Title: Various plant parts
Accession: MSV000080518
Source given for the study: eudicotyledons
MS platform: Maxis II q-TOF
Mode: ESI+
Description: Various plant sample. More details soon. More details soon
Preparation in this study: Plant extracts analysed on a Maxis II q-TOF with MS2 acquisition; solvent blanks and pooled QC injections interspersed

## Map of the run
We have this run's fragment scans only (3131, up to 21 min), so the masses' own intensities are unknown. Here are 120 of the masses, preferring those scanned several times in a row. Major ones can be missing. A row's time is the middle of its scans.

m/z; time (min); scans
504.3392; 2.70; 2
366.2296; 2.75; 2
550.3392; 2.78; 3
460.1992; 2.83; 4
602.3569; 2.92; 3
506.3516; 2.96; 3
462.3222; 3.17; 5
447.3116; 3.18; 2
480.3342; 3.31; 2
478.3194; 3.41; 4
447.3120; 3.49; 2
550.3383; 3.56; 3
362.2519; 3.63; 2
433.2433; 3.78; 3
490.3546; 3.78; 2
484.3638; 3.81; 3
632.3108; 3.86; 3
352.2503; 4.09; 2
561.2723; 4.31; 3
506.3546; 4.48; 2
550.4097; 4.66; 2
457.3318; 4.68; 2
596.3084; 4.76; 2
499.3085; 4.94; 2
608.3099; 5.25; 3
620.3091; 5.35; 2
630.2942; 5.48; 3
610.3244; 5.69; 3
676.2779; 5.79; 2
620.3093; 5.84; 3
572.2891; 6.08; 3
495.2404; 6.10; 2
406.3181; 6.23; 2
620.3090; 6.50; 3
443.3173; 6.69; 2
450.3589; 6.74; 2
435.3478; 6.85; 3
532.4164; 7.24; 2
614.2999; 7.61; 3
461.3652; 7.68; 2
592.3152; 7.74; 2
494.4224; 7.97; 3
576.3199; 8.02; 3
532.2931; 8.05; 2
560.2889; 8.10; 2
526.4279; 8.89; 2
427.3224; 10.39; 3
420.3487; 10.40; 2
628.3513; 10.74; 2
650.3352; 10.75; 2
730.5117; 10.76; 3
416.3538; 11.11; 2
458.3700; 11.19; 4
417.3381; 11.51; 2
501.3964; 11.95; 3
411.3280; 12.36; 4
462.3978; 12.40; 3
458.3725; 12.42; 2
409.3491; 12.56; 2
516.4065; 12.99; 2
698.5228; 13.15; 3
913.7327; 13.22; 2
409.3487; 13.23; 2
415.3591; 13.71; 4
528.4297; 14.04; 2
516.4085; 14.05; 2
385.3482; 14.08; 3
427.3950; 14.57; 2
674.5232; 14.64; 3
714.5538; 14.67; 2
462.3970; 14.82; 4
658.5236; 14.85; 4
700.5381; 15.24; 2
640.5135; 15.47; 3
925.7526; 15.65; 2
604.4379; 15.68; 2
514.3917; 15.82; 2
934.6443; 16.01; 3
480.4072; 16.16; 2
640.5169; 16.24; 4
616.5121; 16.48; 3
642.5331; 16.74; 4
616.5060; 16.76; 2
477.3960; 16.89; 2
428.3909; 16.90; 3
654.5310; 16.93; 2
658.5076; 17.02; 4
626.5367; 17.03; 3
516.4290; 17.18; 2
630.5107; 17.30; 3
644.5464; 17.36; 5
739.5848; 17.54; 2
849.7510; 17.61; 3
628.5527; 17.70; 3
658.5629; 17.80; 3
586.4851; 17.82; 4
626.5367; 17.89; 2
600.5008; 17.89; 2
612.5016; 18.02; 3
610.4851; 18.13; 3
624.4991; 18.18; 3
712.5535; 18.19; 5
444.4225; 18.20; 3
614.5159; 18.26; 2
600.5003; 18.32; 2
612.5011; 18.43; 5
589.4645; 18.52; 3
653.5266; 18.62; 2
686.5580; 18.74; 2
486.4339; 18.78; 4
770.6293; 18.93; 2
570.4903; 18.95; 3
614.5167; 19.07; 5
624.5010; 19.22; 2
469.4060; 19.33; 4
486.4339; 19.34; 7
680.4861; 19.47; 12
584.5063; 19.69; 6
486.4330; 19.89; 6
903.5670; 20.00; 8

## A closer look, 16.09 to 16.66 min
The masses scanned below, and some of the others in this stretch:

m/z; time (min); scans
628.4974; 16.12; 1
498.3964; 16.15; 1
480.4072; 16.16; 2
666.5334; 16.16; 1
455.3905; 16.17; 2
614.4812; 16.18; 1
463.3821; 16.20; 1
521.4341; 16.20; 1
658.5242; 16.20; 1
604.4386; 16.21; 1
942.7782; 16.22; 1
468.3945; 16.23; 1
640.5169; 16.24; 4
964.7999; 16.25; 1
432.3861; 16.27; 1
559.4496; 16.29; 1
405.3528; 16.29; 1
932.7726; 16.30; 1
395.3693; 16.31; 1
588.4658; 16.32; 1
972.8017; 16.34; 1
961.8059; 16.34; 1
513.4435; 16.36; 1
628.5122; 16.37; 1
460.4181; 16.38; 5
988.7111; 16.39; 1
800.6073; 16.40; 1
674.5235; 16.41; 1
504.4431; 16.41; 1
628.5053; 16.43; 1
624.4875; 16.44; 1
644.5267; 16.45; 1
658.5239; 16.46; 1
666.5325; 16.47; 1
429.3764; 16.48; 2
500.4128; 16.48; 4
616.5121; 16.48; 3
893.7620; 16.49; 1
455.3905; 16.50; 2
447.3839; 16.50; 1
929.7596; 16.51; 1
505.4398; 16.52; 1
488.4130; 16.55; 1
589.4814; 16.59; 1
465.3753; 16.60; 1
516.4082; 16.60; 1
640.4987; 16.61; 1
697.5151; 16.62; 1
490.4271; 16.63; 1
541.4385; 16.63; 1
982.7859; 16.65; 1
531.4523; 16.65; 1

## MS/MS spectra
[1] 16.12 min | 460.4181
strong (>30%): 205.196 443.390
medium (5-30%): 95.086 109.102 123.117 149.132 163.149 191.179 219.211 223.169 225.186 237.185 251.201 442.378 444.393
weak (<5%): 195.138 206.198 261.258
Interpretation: Likely formula C30H50O2 ([M+NH4]+, ion C30H54NO2+).
Peaks:
- 95.086 C7H11+
- 109.102 C8H13+
- 195.138 C12H19O2+
- 205.196 C15H25+
- 219.211 C16H27+
- 223.169 C14H23O2+
- 225.186 C14H25O2+
- 237.185 C15H25O2+
- 251.201 C16H27O2+
- 261.258 C19H33+
- 443.390 C30H51O2+ (NH3 lost)

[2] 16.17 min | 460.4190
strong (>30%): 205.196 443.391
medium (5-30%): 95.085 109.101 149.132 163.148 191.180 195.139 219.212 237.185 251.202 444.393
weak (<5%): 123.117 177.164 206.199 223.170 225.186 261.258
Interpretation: Likely formula C30H50O2 ([M+NH4]+, ion C30H54NO2+).
Peaks:
- 95.085 C7H11+
- 109.101 C8H13+
- 177.164 C13H21+
- 195.139 C12H19O2+
- 205.196 C15H25+
- 219.212 C16H27+
- 223.170 C14H23O2+
- 225.186 C14H25O2+
- 237.185 C15H25O2+
- 261.258 C19H33+
- 443.391 C30H51O2+ (NH3 lost)

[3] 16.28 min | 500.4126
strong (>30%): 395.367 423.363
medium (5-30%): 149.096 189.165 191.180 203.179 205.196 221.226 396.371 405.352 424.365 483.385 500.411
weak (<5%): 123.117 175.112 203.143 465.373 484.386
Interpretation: Likely formula C32H50O3 ([M+NH4]+, ion C32H54NO3+).
Peaks:
- 149.096 C10H13O+
- 175.112 C12H15O+
- 203.143 C14H19O+
- 205.196 C15H25+
- 221.226 C16H29+
- 395.367 C29H47+
- 405.352 C30H45+
- 423.363 C30H47O+ (C2H7NO2 lost)
- 483.385 C32H51O3+ (NH3 lost)
- 500.411 C32H54NO3+ (precursor)

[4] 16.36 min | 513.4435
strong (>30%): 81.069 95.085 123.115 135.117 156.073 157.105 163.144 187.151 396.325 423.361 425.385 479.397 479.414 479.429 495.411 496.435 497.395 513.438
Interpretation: By mass alone: 95.085 C7H11+.

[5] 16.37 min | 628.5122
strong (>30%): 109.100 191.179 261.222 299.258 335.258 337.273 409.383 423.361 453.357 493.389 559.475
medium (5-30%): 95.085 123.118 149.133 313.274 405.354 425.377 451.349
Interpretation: By mass alone: 109.100 C8H13+, 95.085 C7H11+.

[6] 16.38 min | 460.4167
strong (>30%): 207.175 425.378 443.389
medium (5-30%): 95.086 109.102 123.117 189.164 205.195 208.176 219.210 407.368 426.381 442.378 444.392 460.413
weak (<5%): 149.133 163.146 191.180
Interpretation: Ion formula C30H54NO2+; adduct and structure open.
Peaks:
- 95.086 C7H11+
- 109.102 C8H13+
- 205.195 C15H25+
- 207.175 C14H23O+
- 219.210 C16H27+
- 407.368 C30H47+ (2 H2O + NH3 lost)
- 425.378 C30H49O+ (H2O + NH3 lost)
- 443.389 C30H51O2+ (NH3 lost)
- 460.413 C30H54NO2+ (precursor)

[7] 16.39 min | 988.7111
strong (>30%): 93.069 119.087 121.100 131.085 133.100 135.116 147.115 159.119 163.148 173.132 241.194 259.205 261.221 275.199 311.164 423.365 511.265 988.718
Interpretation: By mass alone: 173.132 C13H17+, 131.085 C10H11+.

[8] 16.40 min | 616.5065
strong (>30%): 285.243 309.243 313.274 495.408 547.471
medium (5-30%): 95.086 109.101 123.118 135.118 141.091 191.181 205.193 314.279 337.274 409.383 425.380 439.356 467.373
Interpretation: By mass alone: 109.101 C8H13+, 95.086 C7H11+.

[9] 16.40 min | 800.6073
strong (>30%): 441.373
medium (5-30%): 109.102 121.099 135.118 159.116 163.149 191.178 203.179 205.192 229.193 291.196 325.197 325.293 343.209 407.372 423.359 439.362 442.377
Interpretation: By mass alone: 109.102 C8H13+.

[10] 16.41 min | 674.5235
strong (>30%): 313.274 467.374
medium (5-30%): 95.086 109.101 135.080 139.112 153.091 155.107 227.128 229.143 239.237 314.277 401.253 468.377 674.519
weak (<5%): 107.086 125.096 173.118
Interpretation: Likely formula C37H68O9 ([M+NH4]+, ion C37H72NO9+). Likely class: Glycerolipids.
Peaks:
- 95.086 C7H11+
- 107.086 C8H11+
- 109.101 C8H13+
- 125.096 C8H13O+
- 135.080 C9H11O+
- 139.112 C9H15O+
- 153.091 C9H13O2+
- 155.107 C9H15O2+
- 173.118 C9H17O3+
- 227.128 C12H19O4+
- 229.143 C12H21O4+
- 239.237 C16H31O+
- 313.274 C19H37O3+
- 401.253 C21H37O7+
- 467.374 C28H51O5+
- 674.519 C37H72NO9+ (precursor)

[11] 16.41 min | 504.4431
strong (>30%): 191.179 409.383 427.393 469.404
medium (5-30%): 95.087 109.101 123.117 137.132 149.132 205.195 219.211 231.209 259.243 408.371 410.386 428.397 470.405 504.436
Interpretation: Likely formula C32H54O3 ([M+NH4]+, ion C32H58NO3+).
Peaks:
- 109.101 C8H13+
- 137.132 C10H17+
- 205.195 C15H25+
- 219.211 C16H27+
- 259.243 C19H31+
- 409.383 C30H49+
- 427.393 C30H51O+ (C2H7NO2 lost)
- 469.404 C32H53O2+ (H2O + NH3 lost)
- 504.436 C32H58NO3+ (precursor)

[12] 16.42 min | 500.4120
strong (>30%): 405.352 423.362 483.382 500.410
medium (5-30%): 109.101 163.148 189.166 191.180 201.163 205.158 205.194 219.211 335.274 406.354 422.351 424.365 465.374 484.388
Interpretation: Likely formula C32H50O3 ([M+NH4]+, ion C32H54NO3+).
Peaks:
- 109.101 C8H13+
- 201.163 C15H21+
- 205.158 C14H21O+
- 205.194 C15H25+
- 219.211 C16H27+
- 405.352 C30H45+
- 423.362 C30H47O+ (C2H7NO2 lost)
- 465.374 C32H49O2+ (H2O + NH3 lost)
- 483.382 C32H51O3+ (NH3 lost)
- 500.410 C32H54NO3+ (precursor)

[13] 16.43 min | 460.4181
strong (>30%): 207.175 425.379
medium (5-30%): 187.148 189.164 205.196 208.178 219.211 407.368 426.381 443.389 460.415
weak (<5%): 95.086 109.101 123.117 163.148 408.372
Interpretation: Likely formula C30H50O2 ([M+NH4]+, ion C30H54NO2+).
Peaks:
- 187.148 C14H19+
- 205.196 C15H25+
- 207.175 C14H23O+
- 219.211 C16H27+
- 407.368 C30H47+ (2 H2O + NH3 lost)
- 425.379 C30H49O+ (H2O + NH3 lost)
- 443.389 C30H51O2+ (NH3 lost)
- 460.415 C30H54NO2+ (precursor)

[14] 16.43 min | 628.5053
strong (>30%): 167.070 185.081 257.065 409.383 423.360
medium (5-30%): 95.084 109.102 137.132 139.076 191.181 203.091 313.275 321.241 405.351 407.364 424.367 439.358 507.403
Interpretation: By mass alone: 137.132 C10H17+, 109.102 C8H13+.

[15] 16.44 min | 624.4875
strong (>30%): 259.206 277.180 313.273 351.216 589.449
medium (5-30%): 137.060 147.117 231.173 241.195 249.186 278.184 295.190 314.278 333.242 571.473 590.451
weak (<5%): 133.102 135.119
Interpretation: Losses from the precursor: H2O + NH3 to 589.449. Tentative formulas, best first: C36H66NO7+ 0.63. Assuming C36H66NO7+: fragment formulas: 589.449 C36H61O6+, 351.216 C20H31O5+, 333.242 C21H33O3+, 313.273 C19H37O3+, 295.190 C17H27O4+, 277.180 C17H25O3+, 259.206 C18H27O+, 249.186 C16H25O2+, 241.195 C18H25+, 231.173 C16H23O+, 147.117 C11H15+, 137.060 C8H9O2+. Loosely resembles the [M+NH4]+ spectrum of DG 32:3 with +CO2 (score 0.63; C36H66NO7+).

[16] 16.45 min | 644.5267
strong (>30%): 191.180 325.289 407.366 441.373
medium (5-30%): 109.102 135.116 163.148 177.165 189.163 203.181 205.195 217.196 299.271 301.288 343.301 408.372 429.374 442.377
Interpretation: Likely formula C40H66O5 ([M+NH4]+, ion C40H70NO5+). Likely class: Prenol lipids.
Peaks:
- 109.102 C8H13+
- 205.195 C15H25+
- 217.196 C16H25+
- 301.288 C22H37+
- 325.289 C24H37+
- 343.301 C24H39O+
- 407.366 C30H47+
- 429.374 C29H49O2+
- 441.373 C30H49O2+

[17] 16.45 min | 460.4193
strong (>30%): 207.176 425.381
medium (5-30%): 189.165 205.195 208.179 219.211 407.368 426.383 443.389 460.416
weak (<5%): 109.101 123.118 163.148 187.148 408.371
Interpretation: Likely formula C30H50O2 ([M+NH4]+, ion C30H54NO2+).

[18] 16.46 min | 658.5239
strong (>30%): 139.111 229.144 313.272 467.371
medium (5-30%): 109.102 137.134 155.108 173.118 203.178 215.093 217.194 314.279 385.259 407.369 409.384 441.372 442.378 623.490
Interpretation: Best ion formula, uncertain: C37H72NO8+.
Peaks:
- 109.102 C8H13+
- 139.111 C9H15O+
- 155.108 C9H15O2+
- 173.118 C9H17O3+
- 215.093 C13H13NO2+•
- 217.194 C16H25+
- 229.144 C12H21O4+
- 313.272 C19H37O3+
- 385.259 C21H37O6+
- 467.371 C28H51O5+
- 623.490 C37H67O7+ (H2O + NH3 lost)

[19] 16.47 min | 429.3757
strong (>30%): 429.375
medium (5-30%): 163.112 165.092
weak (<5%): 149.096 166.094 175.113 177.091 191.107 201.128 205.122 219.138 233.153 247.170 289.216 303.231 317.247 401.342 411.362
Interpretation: Ion formula C29H49O2+; adduct and structure open. Likely class: Prenol lipids.
Peaks:
- 149.096 C10H13O+
- 163.112 C11H15O+
- 165.092 C10H13O2+
- 177.091 C11H13O2+
- 191.107 C12H15O2+
- 205.122 C13H17O2+
- 219.138 C14H19O2+
- 233.153 C15H21O2+
- 289.216 C19H29O2+
- 303.231 C20H31O2+
- 401.342 C27H45O2+ (C2H4 lost)
- 411.362 C29H47O+ (H2O lost)
- 429.375 C29H49O2+ (precursor)

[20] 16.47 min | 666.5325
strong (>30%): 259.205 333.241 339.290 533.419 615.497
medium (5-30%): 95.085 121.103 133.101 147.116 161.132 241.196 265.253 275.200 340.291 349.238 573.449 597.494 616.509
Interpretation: Best ion formula, uncertain: C39H72NO7+.
Peaks:
- 95.085 C7H11+
- 147.116 C11H15+
- 241.196 C18H25+
- 259.205 C18H27O+
- 265.253 C18H33O+
- 275.200 C18H27O2+
- 333.241 C21H33O3+
- 339.290 C21H39O3+
- 349.238 C21H33O4+
- 533.419 C33H57O5+
- 573.449 C36H61O5+

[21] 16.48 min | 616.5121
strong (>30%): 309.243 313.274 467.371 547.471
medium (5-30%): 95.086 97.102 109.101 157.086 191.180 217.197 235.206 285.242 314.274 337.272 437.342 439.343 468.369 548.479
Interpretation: By mass alone: 157.086 C8H13O3+, 109.101 C8H13+, 97.102 C7H13+, 95.086 C7H11+.

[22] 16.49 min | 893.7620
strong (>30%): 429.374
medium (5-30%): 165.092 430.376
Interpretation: Ion formula C58H101O6+; adduct and structure open.
Peaks:
- 165.092 C10H13O2+
- 429.374 C29H49O2+

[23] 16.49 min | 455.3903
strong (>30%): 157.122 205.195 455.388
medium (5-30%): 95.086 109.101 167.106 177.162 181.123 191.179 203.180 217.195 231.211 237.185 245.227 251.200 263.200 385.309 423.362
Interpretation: Ion formula C31H51O2+; adduct and structure open.
Peaks:
- 95.086 C7H11+
- 109.101 C8H13+
- 157.122 C9H17O2+
- 167.106 C10H15O2+
- 181.123 C11H17O2+
- 205.195 C15H25+
- 217.195 C16H25+
- 231.211 C17H27+
- 237.185 C15H25O2+
- 245.227 C18H29+
- 251.200 C16H27O2+
- 263.200 C17H27O2+
- 385.309 C26H41O2+ (C5H10 lost)
- 423.362 C30H47O+ (CH4O lost)
- 455.388 C31H51O2+ (precursor)

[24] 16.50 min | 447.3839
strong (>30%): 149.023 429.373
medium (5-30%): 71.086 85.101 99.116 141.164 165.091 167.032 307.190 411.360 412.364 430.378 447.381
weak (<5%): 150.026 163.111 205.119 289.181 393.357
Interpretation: Likely formula C29H50O3 ([M+H]+, ion C29H51O3+).
Ranked candidates for C29H50O3 [M+H]+:
- Tocopherylquinone, CC1=C(C)C(=O)C(CCC(C)(O)CCCC(C)CCCC(C)CCCC(C)C)=C(C)C1=O 0.35
- Cc1c(O)c(C)c2c(c1CO)OC(C)(CCCC(C)CCCC(C)CCCC(C)C)CC2 0.18
- CCC(CCC(C)C1CCC2C3CC(=O)C4(O)CC(O)CCC4(C)C3CCC12C)C(C)C 0.06
- none of these 0.41
Peaks:
- 71.086 C5H11+
- 85.101 C6H13+
- 99.116 C7H15+
- 141.164 C10H21+
- 163.111 C11H15O+
- 165.091 C10H13O2+
- 411.360 C29H47O+ (2 H2O lost)
- 429.373 C29H49O2+ (H2O lost)
- 447.381 C29H51O3+ (precursor)

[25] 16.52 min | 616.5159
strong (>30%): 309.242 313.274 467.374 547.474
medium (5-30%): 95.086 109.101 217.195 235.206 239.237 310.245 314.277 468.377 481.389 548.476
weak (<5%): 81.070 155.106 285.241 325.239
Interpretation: Best ion formula, uncertain: C35H70NO7+.
Peaks:
- 95.086 C7H11+
- 109.101 C8H13+
- 155.106 C9H15O2+
- 217.195 C16H25+
- 235.206 C16H27O+
- 239.237 C16H31O+
- 309.242 C19H33O3+
- 313.274 C19H37O3+

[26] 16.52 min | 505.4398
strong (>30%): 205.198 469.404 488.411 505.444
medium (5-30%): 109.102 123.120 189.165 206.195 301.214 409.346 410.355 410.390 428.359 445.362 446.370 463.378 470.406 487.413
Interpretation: Losses from the precursor: NH3 to 488.411. By mass alone: 109.102 C8H13+.

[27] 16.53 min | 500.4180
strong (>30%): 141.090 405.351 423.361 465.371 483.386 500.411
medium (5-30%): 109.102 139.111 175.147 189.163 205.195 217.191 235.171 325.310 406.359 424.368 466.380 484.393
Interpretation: By mass alone: 109.102 C8H13+.

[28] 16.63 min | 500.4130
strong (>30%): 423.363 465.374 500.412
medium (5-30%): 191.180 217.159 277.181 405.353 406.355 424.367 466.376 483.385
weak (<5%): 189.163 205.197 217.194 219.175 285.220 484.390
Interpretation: Likely formula C32H50O3 ([M+NH4]+, ion C32H54NO3+).
Peaks:
- 217.159 C15H21O+
- 217.194 C16H25+
- 277.181 C17H25O3+
- 285.220 C20H29O+
- 405.353 C30H45+
- 423.363 C30H47O+ (C2H7NO2 lost)
- 465.374 C32H49O2+ (H2O + NH3 lost)
- 483.385 C32H51O3+ (NH3 lost)
- 500.412 C32H54NO3+ (precursor)

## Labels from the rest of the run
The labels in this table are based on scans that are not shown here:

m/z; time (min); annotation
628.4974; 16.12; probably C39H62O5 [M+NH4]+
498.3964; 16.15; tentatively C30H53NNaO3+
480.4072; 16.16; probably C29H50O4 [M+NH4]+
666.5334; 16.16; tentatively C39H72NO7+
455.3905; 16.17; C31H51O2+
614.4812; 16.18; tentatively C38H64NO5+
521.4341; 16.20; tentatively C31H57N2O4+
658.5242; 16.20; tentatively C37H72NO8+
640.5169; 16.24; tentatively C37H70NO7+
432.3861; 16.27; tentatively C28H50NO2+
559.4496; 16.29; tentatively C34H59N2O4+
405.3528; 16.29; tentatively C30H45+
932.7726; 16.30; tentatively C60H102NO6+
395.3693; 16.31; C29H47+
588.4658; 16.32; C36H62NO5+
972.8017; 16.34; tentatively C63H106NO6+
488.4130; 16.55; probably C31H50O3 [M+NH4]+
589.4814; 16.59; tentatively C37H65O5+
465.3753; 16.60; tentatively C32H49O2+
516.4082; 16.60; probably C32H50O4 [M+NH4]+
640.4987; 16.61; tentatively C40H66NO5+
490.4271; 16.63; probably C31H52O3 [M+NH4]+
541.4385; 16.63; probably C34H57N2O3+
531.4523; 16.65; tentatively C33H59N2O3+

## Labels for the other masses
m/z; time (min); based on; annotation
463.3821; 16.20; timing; probably [M+H]+ of the molecule that gives 480.4072 (C29H50O4)
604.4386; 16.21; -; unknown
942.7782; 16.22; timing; probably [2M+NH4]+ of the molecule that gives 480.4072 (C29H50O4)
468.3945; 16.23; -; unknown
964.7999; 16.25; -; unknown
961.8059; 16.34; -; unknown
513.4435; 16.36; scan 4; unknown
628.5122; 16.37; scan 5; unknown
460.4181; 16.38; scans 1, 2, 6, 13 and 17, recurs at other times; probably C30H50O2 [M+NH4]+ (perhaps background, or a peak's tail)
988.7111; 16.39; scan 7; unknown
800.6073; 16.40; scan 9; unknown
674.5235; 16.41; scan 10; probably C37H68O9 [M+NH4]+
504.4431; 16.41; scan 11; probably C32H54O3 [M+NH4]+
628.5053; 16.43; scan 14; unknown
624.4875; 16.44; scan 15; unknown
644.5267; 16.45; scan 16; probably C40H66O5 [M+NH4]+
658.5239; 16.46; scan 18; tentatively C37H72NO8+
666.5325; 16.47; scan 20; tentatively C39H72NO7+
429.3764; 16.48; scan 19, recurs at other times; C29H49O2+ (perhaps background, or a peak's tail)
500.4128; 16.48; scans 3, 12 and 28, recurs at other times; probably C32H50O3 [M+NH4]+ (perhaps background, or a peak's tail)
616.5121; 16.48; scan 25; tentatively C35H70NO7+
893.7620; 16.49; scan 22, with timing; probably [2M+H]+ of the molecule that gives 447.3839 (C29H50O3)
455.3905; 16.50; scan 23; C31H51O2+
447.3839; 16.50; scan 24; probably C29H50O3 [M+H]+
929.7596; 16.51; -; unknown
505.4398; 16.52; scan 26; unknown
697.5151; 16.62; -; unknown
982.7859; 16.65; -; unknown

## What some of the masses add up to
- At 16.16 min, 3 masses probably come from one molecule, C29H50O4: 480.4072 [M+NH4]+, 463.3821 [M+H]+ and 942.7782 [2M+NH4]+.
- At 16.50 min, 2 masses probably come from one molecule, C29H50O3: 447.3839 [M+H]+ and 893.7620 [2M+H]+.